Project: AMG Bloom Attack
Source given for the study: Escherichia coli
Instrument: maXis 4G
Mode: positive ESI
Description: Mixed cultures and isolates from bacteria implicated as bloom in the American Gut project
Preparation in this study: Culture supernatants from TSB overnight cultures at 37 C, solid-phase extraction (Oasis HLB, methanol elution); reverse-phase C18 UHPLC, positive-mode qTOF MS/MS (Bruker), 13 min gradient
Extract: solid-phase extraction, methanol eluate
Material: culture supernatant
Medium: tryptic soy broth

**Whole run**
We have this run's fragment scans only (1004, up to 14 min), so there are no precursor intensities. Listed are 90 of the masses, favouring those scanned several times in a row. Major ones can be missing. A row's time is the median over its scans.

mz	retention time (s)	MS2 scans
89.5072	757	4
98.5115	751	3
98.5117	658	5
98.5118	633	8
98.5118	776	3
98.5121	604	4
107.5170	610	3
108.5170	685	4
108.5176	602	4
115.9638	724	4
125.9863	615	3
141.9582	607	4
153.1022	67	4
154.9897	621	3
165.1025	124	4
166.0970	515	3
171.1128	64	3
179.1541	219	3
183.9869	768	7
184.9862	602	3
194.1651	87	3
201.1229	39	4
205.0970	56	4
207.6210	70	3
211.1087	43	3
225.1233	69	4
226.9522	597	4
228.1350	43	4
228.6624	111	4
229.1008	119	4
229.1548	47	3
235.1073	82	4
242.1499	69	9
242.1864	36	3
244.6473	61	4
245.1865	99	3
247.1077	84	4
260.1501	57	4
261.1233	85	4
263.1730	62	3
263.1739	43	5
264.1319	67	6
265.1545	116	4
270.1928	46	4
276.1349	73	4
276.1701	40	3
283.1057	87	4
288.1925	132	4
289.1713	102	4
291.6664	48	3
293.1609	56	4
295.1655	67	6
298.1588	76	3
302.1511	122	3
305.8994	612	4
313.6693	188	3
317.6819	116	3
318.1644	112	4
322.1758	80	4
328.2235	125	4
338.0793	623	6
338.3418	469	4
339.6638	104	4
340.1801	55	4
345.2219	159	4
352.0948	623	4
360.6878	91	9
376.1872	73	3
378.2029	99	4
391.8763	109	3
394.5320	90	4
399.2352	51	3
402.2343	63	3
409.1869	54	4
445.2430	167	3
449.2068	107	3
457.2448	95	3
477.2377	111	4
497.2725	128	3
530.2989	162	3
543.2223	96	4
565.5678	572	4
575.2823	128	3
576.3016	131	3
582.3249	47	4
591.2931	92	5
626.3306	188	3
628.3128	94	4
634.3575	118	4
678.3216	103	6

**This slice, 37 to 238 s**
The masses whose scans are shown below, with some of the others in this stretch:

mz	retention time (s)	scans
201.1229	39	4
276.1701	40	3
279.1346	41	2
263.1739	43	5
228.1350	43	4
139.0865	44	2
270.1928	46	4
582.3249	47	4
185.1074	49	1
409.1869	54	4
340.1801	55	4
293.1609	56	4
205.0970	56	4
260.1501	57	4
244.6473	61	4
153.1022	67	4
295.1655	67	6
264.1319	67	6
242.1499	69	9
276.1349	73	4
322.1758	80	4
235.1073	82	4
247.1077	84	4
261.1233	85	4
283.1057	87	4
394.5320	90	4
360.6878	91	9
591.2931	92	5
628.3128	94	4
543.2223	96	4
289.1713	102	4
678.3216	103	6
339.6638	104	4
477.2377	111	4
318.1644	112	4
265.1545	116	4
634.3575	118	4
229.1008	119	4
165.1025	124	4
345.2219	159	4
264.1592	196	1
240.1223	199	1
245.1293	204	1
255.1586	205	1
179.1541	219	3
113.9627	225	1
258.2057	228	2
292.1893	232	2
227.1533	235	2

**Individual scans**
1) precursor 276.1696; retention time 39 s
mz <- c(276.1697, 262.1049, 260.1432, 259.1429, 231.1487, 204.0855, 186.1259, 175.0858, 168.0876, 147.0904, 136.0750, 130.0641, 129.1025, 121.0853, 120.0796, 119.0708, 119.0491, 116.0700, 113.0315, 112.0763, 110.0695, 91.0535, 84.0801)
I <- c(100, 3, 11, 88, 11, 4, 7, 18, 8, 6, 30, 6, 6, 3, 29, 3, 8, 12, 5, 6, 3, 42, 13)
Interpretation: The ion is C15H22N3O2+. Likely class: Carboxylic acids and derivatives.
Peaks: m/z 276.1697 C15H22N3O2+ (precursor) | m/z 259.1429 C15H19N2O2+ (NH3 lost) | m/z 231.1487 C14H19N2O+ (CH3NO lost) | m/z 186.1259 C13H16N+ (C2H6N2O2 lost) | m/z 175.0858 C10H11N2O+ (C5H11NO lost) | m/z 147.0904 C9H11N2+ (C6H11NO2 lost) | m/z 136.0750 C8H10NO+ (C7H12N2O lost) | m/z 130.0641 C9H8N+ (C6H14N2O2 lost) | m/z 129.1025 C6H13N2O+ (C9H9NO lost) | m/z 120.0796 C8H10N+ (C7H12N2O2 lost) | m/z 119.0491 C8H7O+ (C7H15N3O lost) | m/z 116.0700 C5H10NO2+ (C10H12N2 lost) | m/z 112.0763 C6H10NO+ (C9H12N2O lost) | m/z 91.0535 C7H7+ (C8H15N3O2 lost) | m/z 84.0801 C5H10N+ (C10H12N2O2 lost)
Candidates for C15H21N3O2 [M+H]+, with the chance of each: 3-(4-aminobutyl)-6-benzylpiperazine-2,5-dione, NCCCCC1NC(=O)C(Cc2ccccc2)NC1=O, p=0.41 | something else, p=0.59

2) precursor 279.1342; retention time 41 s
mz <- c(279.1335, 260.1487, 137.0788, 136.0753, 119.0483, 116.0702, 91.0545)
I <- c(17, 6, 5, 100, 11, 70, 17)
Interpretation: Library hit: tyrosyl-proline; C14H18N2O4; [M+H]+; NC(Cc1ccc(O)cc1)C(=O)N1CCCC1C(=O)O.
Peaks: m/z 279.1335 C14H19N2O4+ (precursor) | m/z 136.0753 C8H10NO+ tyrosine immonium | m/z 119.0483 C8H7O+ (C6H12N2O3 lost) | m/z 116.0702 C5H10NO2+ (*N1CCCC1C(=O)O) | m/z 91.0545 C7H7+ benzyl/tropylium

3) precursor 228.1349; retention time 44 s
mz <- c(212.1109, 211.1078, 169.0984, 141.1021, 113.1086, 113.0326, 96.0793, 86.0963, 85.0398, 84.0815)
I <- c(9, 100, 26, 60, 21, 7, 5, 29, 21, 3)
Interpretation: C10H18N3O3+; most likely C10H17N3O3 as [M+H]+. No structure assigned.
Peaks: m/z 211.1078 C10H15N2O3+ (NH3 lost) | m/z 169.0984 C8H13N2O2+ (C2H5NO lost) | m/z 141.1021 C7H13N2O+ (C3H5NO2 lost) | m/z 113.1086 C6H13N2+ (C4H5NO3 lost) | m/z 96.0793 C6H10N+ (C4H8N2O3 lost) | m/z 86.0963 C5H12N+ (C5H6N2O3 lost) | m/z 85.0398 C3H5N2O+ (C7H13NO2 lost)
Candidates for C10H17N3O3 [M+H]+, with the chance of each: Cordycedipeptide A, CCC(C)C1NC(=O)C(CC(N)=O)NC1=O, p=0.39 | CC(C)CC1NC(=O)C(CC(N)=O)NC1=O, p=0.20 | something else, p=0.41

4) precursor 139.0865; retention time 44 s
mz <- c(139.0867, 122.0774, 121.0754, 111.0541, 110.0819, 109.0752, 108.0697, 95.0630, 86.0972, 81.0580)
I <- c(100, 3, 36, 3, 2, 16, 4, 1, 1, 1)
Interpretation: C7H11N2O+; most likely C7H10N2O as [M+H]+. No structure assigned.
Peaks: m/z 139.0867 C7H11N2O+ (precursor) | m/z 121.0754 C7H9N2+ (H2O lost) | m/z 111.0541 C5H7N2O+ (C2H4 lost) | m/z 109.0752 C6H9N2+ (CH2O lost)
Candidates for C7H10N2O [M+H]+, with the chance of each: 2-(3-methylpyrazin-2-yl)ethanol, Cc1nccnc1CCO, p=0.23 | 2-(6-methylpyrazin-2-yl)ethanol, Cc1cncc(CCO)n1, p=0.21 | 2-(5-methylpyrazin-2-yl)ethanol, Cc1cnc(CCO)cn1, p=0.05 | 3-(2-methyl-1H-imidazol-5-yl)prop-2-en-1-ol, Cc1ncc(C=CCO)[nH]1, p=0.03 | something else, p=0.48

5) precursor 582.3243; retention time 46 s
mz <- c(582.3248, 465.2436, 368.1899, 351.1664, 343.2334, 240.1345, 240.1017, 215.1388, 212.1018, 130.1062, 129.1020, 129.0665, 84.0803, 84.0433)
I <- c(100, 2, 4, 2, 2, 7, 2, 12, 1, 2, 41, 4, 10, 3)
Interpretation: C26H44N7O8+; most likely C26H43N7O8 as [M+H]+. No structure assigned.
Peaks: m/z 582.3248 C26H44N7O8+ (precursor) | m/z 351.1664 C16H23N4O5+ | m/z 343.2334 C16H31N4O4+ | m/z 240.1345 C11H18N3O3+ | m/z 215.1388 C10H19N2O3+ | m/z 129.1020 C6H13N2O+ | m/z 129.0665 C5H9N2O2+ | m/z 84.0803 C5H10N+ | m/z 84.0433 C4H6NO+

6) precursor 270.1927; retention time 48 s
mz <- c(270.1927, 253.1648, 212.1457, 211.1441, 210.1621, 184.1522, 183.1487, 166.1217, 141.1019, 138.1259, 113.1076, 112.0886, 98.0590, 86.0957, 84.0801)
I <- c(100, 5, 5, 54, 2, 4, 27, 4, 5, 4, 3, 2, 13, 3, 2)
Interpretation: C12H24N5O2+; most likely C12H23N5O2 as [M+H]+. No structure assigned. Likely class: Carboxylic acids and derivatives.
Peaks: m/z 270.1927 C12H24N5O2+ (precursor) | m/z 253.1648 C12H21N4O2+ (NH3 lost) | m/z 211.1441 C11H19N2O2+ (CH5N3 lost) | m/z 183.1487 C10H19N2O+ (C2H5N3O lost) | m/z 166.1217 C10H16NO+ (C2H8N4O lost) | m/z 141.1019 C7H13N2O+ (C5H11N3O lost) | m/z 138.1259 C9H16N+ (C3H8N4O2 lost) | m/z 113.1076 C6H13N2+ (C6H11N3O2 lost) | m/z 98.0590 C5H8NO+ (C7H16N4O lost) | m/z 86.0957 C5H12N+ (C7H12N4O2 lost)
Candidates for C12H23N5O2 [M+H]+, with the chance of each: cyclo(L-Leu-Arg), CC(C)CC1NC(=O)C(CCCNC(=N)N)NC1=O, p=0.44 | CCC(C)C1NC(=O)C(CCCNC(=N)N)NC1=O (in silico), p=0.07 | something else, p=0.49

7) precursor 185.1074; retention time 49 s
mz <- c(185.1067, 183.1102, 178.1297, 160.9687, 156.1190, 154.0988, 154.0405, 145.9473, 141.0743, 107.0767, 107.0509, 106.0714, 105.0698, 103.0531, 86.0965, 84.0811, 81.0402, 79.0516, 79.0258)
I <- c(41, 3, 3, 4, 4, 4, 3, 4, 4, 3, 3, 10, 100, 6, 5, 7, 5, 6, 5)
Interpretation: C12H13N2+; most likely C12H12N2 as [M+H]+. No structure assigned.
Peaks: m/z 185.1067 C12H13N2+ (precursor) | m/z 105.0698 C8H9+ (C4H4N2 lost) | m/z 103.0531 C8H7+ (C4H6N2 lost)

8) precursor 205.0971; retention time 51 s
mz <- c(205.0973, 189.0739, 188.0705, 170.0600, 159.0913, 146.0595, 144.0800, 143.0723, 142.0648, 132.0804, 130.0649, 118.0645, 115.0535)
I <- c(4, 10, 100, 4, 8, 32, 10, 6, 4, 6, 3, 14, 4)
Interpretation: [M+H]+, C11H12N2O2, NC(Cc1c[nH]c2ccccc12)C(=O)O, Tryptophan [level 2] Could also be O=C(O)CNCc1c[nH]c2ccccc12.
Peaks: m/z 205.0973 C11H13N2O2+ (precursor) | m/z 188.0705 C11H10NO2+ (NH3 lost) | m/z 170.0600 C11H8NO+ (H2O + NH3 lost) | m/z 159.0913 C10H11N2+ (CH2O2 lost) | m/z 146.0595 C9H8NO+ (C2H5NO lost) | m/z 144.0800 C10H10N+ (CH3NO2 lost) | m/z 142.0648 C10H8N+ (CH5NO2 lost) | m/z 132.0804 C9H10N+ (C2H3NO2 lost) | m/z 130.0649 C9H8N+ (C2H5NO2 lost) | m/z 118.0645 C8H8N+ (C3H5NO2 lost) | m/z 115.0535 C9H7+ (C2H6N2O2 lost)

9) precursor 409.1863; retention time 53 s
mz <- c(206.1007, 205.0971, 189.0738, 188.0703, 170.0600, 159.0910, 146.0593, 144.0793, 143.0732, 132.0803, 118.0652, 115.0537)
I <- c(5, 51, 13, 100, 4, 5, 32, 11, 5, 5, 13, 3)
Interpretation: Comes out with scan 8, and the two masses fit one molecule, C11H12N2O2, as [M+H]+ there and [2M+H]+ here. The ion is then C22H25N4O4+.
Peaks: m/z 205.0971 C11H13N2O2+ | m/z 188.0703 C11H10NO2+ | m/z 170.0600 C11H8NO+ | m/z 159.0910 C10H11N2+ | m/z 146.0593 C9H8NO+ | m/z 144.0793 C10H10N+ | m/z 132.0803 C9H10N+ | m/z 118.0652 C8H8N+

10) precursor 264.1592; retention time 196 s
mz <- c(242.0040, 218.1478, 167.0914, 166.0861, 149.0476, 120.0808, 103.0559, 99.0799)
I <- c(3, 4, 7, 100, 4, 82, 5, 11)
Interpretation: [M+H]+ of C15H21NO3; best candidate, uncertain: Phe-C6:0, CCCCCC(=O)NC(Cc1ccccc1)C(=O)O.
Peaks: m/z 166.0861 C9H12NO2+ (C6H10O lost) | m/z 120.0808 C8H10N+ (C7H12O3 lost) | m/z 99.0799 C6H11O+ (C9H11NO2 lost)
Candidates for C15H21NO3 [M+H]+, with the chance of each: Phe-C6:0, CCCCCC(=O)NC(Cc1ccccc1)C(=O)O, p=0.64 | 2-(4-methylpentanoylamino)-3-phenylpropanoic acid, CC(C)CCC(=O)NC(Cc1ccccc1)C(=O)O, p=0.07 | something else, p=0.29

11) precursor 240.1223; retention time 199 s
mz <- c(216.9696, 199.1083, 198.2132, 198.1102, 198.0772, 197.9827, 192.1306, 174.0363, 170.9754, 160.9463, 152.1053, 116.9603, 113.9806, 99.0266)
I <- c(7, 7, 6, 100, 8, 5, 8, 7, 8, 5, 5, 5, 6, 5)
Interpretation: [M+H]+ of C12H17NO4; best candidate, uncertain: N-[1-(4-methoxy-6-oxopyran-2-yl)-2-methylpropyl]acetamide, COc1cc(C(NC(C)=O)C(C)C)oc(=O)c1.
Peaks: m/z 198.1102 C10H16NO3+ (C2H2O lost) | m/z 198.0772 C9H12NO4+ (C3H6 lost) | m/z 152.1053 C9H14NO+ (C3H4O3 lost) | m/z 113.9806 C3NO4+ (C9H18 lost)
Candidates for C12H17NO4 [M+H]+, with the chance of each: N-[1-(4-methoxy-6-oxopyran-2-yl)-2-methylpropyl]acetamide, COc1cc(C(NC(C)=O)C(C)C)oc(=O)c1, p=0.54 | something else, p=0.46

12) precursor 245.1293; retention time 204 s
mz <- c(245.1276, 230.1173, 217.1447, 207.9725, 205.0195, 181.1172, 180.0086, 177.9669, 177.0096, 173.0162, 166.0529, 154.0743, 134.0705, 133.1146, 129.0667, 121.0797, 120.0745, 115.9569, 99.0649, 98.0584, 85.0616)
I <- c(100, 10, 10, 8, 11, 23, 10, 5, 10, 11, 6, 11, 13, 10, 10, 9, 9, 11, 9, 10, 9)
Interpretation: Ion formula probably C14H17N2O2+. This scan alone may not settle the call.

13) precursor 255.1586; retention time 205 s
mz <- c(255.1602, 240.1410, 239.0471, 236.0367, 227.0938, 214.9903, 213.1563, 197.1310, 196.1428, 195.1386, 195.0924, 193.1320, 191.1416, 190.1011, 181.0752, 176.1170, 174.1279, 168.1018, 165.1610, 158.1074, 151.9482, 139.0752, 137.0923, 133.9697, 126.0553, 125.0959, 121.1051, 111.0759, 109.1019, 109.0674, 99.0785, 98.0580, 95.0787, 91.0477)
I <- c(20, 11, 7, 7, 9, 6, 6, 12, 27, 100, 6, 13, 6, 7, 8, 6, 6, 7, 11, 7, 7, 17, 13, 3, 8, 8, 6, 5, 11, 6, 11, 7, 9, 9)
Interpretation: Ion formula probably C14H23O4+. This scan alone may not settle the call.
Peaks: m/z 255.1602 C14H23O4+ (precursor) | m/z 195.1386 C12H19O2+ (C2H4O2 lost) | m/z 191.1416 C13H19O+ (CH2O2 + H2O lost) | m/z 139.0752 C8H11O2+ (C6H12O2 lost) | m/z 125.0959 C8H13O+ (C6H10O3 lost) | m/z 109.1019 C8H13+ (C6H10O4 lost)

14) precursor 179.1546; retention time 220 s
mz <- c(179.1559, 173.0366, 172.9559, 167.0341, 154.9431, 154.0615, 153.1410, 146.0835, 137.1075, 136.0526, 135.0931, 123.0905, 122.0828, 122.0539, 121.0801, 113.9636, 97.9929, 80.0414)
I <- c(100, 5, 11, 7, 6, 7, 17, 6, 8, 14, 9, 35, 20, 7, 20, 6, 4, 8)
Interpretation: C11H19N2+; most likely C11H18N2 as [M+H]+. No structure assigned.

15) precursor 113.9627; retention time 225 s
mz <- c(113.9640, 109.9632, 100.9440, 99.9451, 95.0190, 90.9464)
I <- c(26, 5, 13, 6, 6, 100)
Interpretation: Reads as inorganic or metal-containing ion. This scan alone may not settle the call.

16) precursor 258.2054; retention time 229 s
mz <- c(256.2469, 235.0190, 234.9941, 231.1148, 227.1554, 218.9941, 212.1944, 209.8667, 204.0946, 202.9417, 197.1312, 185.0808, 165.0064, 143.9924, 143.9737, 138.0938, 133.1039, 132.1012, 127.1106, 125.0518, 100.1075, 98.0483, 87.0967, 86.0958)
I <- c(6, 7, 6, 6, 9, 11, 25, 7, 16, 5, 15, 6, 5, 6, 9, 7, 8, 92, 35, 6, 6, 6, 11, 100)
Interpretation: C14H28NO3+; most likely C14H27NO3 as [M+H]+. No structure assigned. This scan alone may not settle the call.
Peaks: m/z 132.1012 C6H14NO2+ (C8H14O lost) | m/z 127.1106 C8H15O+ (C6H13NO2 lost) | m/z 86.0958 C5H12N+ (C9H16O3 lost)
Candidates for C14H27NO3 [M+H]+, with the chance of each: 2-(octanoylamino)hexanoic acid, CCCCCCCC(=O)NC(CCCC)C(=O)O, p=0.21 | Leu-C8:0, CCCCCCCC(=O)NC(CC(C)C)C(=O)O, p=0.16 | 2-(6-methylheptanoylamino)hexanoic acid, CCCCC(NC(=O)CCCCC(C)C)C(=O)O, p=0.14 | 2-(5,5-dimethylhexanoylamino)-4-methylpentanoic acid, CC(C)CC(NC(=O)CCCC(C)(C)C)C(=O)O, p=0.03 | something else, p=0.46

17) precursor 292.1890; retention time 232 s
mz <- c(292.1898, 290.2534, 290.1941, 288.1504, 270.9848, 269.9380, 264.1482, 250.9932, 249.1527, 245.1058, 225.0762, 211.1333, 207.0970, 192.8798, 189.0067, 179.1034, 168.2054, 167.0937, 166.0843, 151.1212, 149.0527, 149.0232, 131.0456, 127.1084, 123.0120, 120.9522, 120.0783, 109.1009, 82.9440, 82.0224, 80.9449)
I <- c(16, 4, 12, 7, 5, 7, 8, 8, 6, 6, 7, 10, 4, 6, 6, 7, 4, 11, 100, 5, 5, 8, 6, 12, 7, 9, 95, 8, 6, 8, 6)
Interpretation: Tentatively Phe-C8:0, CCCCCCCC(=O)NC(Cc1ccccc1)C(=O)O or a related isomer (C17H25NO3, [M+H]+).
Peaks: m/z 292.1898 C17H26NO3+ (precursor) | m/z 211.1333 C12H19O3+ (C5H7N lost) | m/z 166.0843 C9H12NO2+ (C8H14O lost) | m/z 149.0232 C8H5O3+ (C9H21N lost) | m/z 109.1009 C8H13+ (C9H13NO3 lost)
Candidates for C17H25NO3 [M+H]+, with the chance of each: Phe-C8:0, CCCCCCCC(=O)NC(Cc1ccccc1)C(=O)O, p=0.41 | CC(C)CCCCC(=O)NC(Cc1ccccc1)C(=O)O (in silico), p=0.04 | something else, p=0.55

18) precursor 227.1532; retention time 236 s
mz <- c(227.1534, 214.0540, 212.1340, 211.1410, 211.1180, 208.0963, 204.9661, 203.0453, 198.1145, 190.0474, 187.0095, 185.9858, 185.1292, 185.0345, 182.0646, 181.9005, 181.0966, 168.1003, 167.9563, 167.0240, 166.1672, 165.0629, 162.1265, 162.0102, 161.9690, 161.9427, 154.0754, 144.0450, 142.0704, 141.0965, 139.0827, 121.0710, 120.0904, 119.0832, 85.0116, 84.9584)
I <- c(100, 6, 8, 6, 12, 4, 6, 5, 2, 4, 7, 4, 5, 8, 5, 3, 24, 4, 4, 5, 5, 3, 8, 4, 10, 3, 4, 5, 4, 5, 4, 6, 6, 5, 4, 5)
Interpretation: Ion formula probably C15H19N2+. This scan alone may not settle the call.

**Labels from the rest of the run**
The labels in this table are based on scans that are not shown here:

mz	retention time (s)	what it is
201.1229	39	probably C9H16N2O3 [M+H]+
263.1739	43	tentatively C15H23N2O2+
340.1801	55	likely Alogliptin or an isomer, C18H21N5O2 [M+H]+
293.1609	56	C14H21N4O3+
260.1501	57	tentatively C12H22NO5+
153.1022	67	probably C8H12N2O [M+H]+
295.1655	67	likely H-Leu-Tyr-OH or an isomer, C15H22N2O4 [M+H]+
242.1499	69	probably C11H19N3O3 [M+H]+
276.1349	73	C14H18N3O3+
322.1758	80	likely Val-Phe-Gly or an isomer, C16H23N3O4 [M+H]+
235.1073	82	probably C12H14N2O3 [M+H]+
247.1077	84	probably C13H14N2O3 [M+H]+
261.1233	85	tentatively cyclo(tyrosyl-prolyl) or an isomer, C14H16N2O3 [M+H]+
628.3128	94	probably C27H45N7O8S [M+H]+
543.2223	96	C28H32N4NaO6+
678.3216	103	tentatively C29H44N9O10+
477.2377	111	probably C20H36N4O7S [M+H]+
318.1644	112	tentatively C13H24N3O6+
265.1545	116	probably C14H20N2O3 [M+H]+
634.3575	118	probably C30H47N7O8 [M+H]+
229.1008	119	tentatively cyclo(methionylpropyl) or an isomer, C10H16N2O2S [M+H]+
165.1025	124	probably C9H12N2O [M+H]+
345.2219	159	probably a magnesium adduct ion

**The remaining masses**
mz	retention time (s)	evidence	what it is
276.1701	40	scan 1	C15H22N3O2+
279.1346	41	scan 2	putatively tyrosyl-proline, C14H18N2O4 [M+H]+
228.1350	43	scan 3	probably C10H17N3O3 [M+H]+
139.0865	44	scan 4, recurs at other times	probably C7H10N2O [M+H]+ (perhaps background, or a peak's tail)
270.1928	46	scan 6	probably C12H23N5O2 [M+H]+
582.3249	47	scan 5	probably C26H43N7O8 [M+H]+
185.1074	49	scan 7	probably C12H12N2 [M+H]+
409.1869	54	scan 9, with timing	probably [2M+H]+ of the molecule that gives 205.0970 (putatively Tryptophan or an isomer)
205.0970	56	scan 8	putatively Tryptophan or an isomer, C11H12N2O2 [M+H]+
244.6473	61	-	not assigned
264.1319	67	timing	probably [M+Na]+ of the molecule that gives 242.1499 (C11H19N3O3)
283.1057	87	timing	probably [M+Na]+ of the molecule that gives 261.1233 (tentatively cyclo(tyrosyl-prolyl) or an isomer)
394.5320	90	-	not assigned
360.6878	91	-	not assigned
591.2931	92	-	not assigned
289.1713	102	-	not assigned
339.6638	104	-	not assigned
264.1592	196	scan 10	tentatively Phe-C6:0, C15H21NO3 [M+H]+
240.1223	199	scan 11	tentatively N-[1-(4-methoxy-6-oxopyran-2-yl)-2-methylpropyl]acetamide, C12H17NO4 [M+H]+
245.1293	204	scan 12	tentatively C14H17N2O2+
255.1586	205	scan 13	tentatively C14H23O4+
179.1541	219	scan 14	probably C11H18N2 [M+H]+
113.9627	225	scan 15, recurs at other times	probably an inorganic or metal-containing ion (perhaps background, or a peak's tail)
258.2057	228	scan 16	probably C14H27NO3 [M+H]+
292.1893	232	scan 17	tentatively Phe-C8:0 or an isomer, C17H25NO3 [M+H]+
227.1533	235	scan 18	tentatively C15H19N2+

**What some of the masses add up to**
- At 56 s, 2 masses probably come from one molecule, putatively Tryptophan or an isomer (C11H12N2O2): 205.0970 [M+H]+ and 409.1869 [2M+H]+.
- At 69 s, 2 masses probably come from one molecule, C11H19N3O3: 242.1499 [M+H]+ and 264.1319 [M+Na]+.
- At 85 s, 2 masses probably come from one molecule, tentatively cyclo(tyrosyl-prolyl) or an isomer (C14H16N2O3): 261.1233 [M+H]+ and 283.1057 [M+Na]+.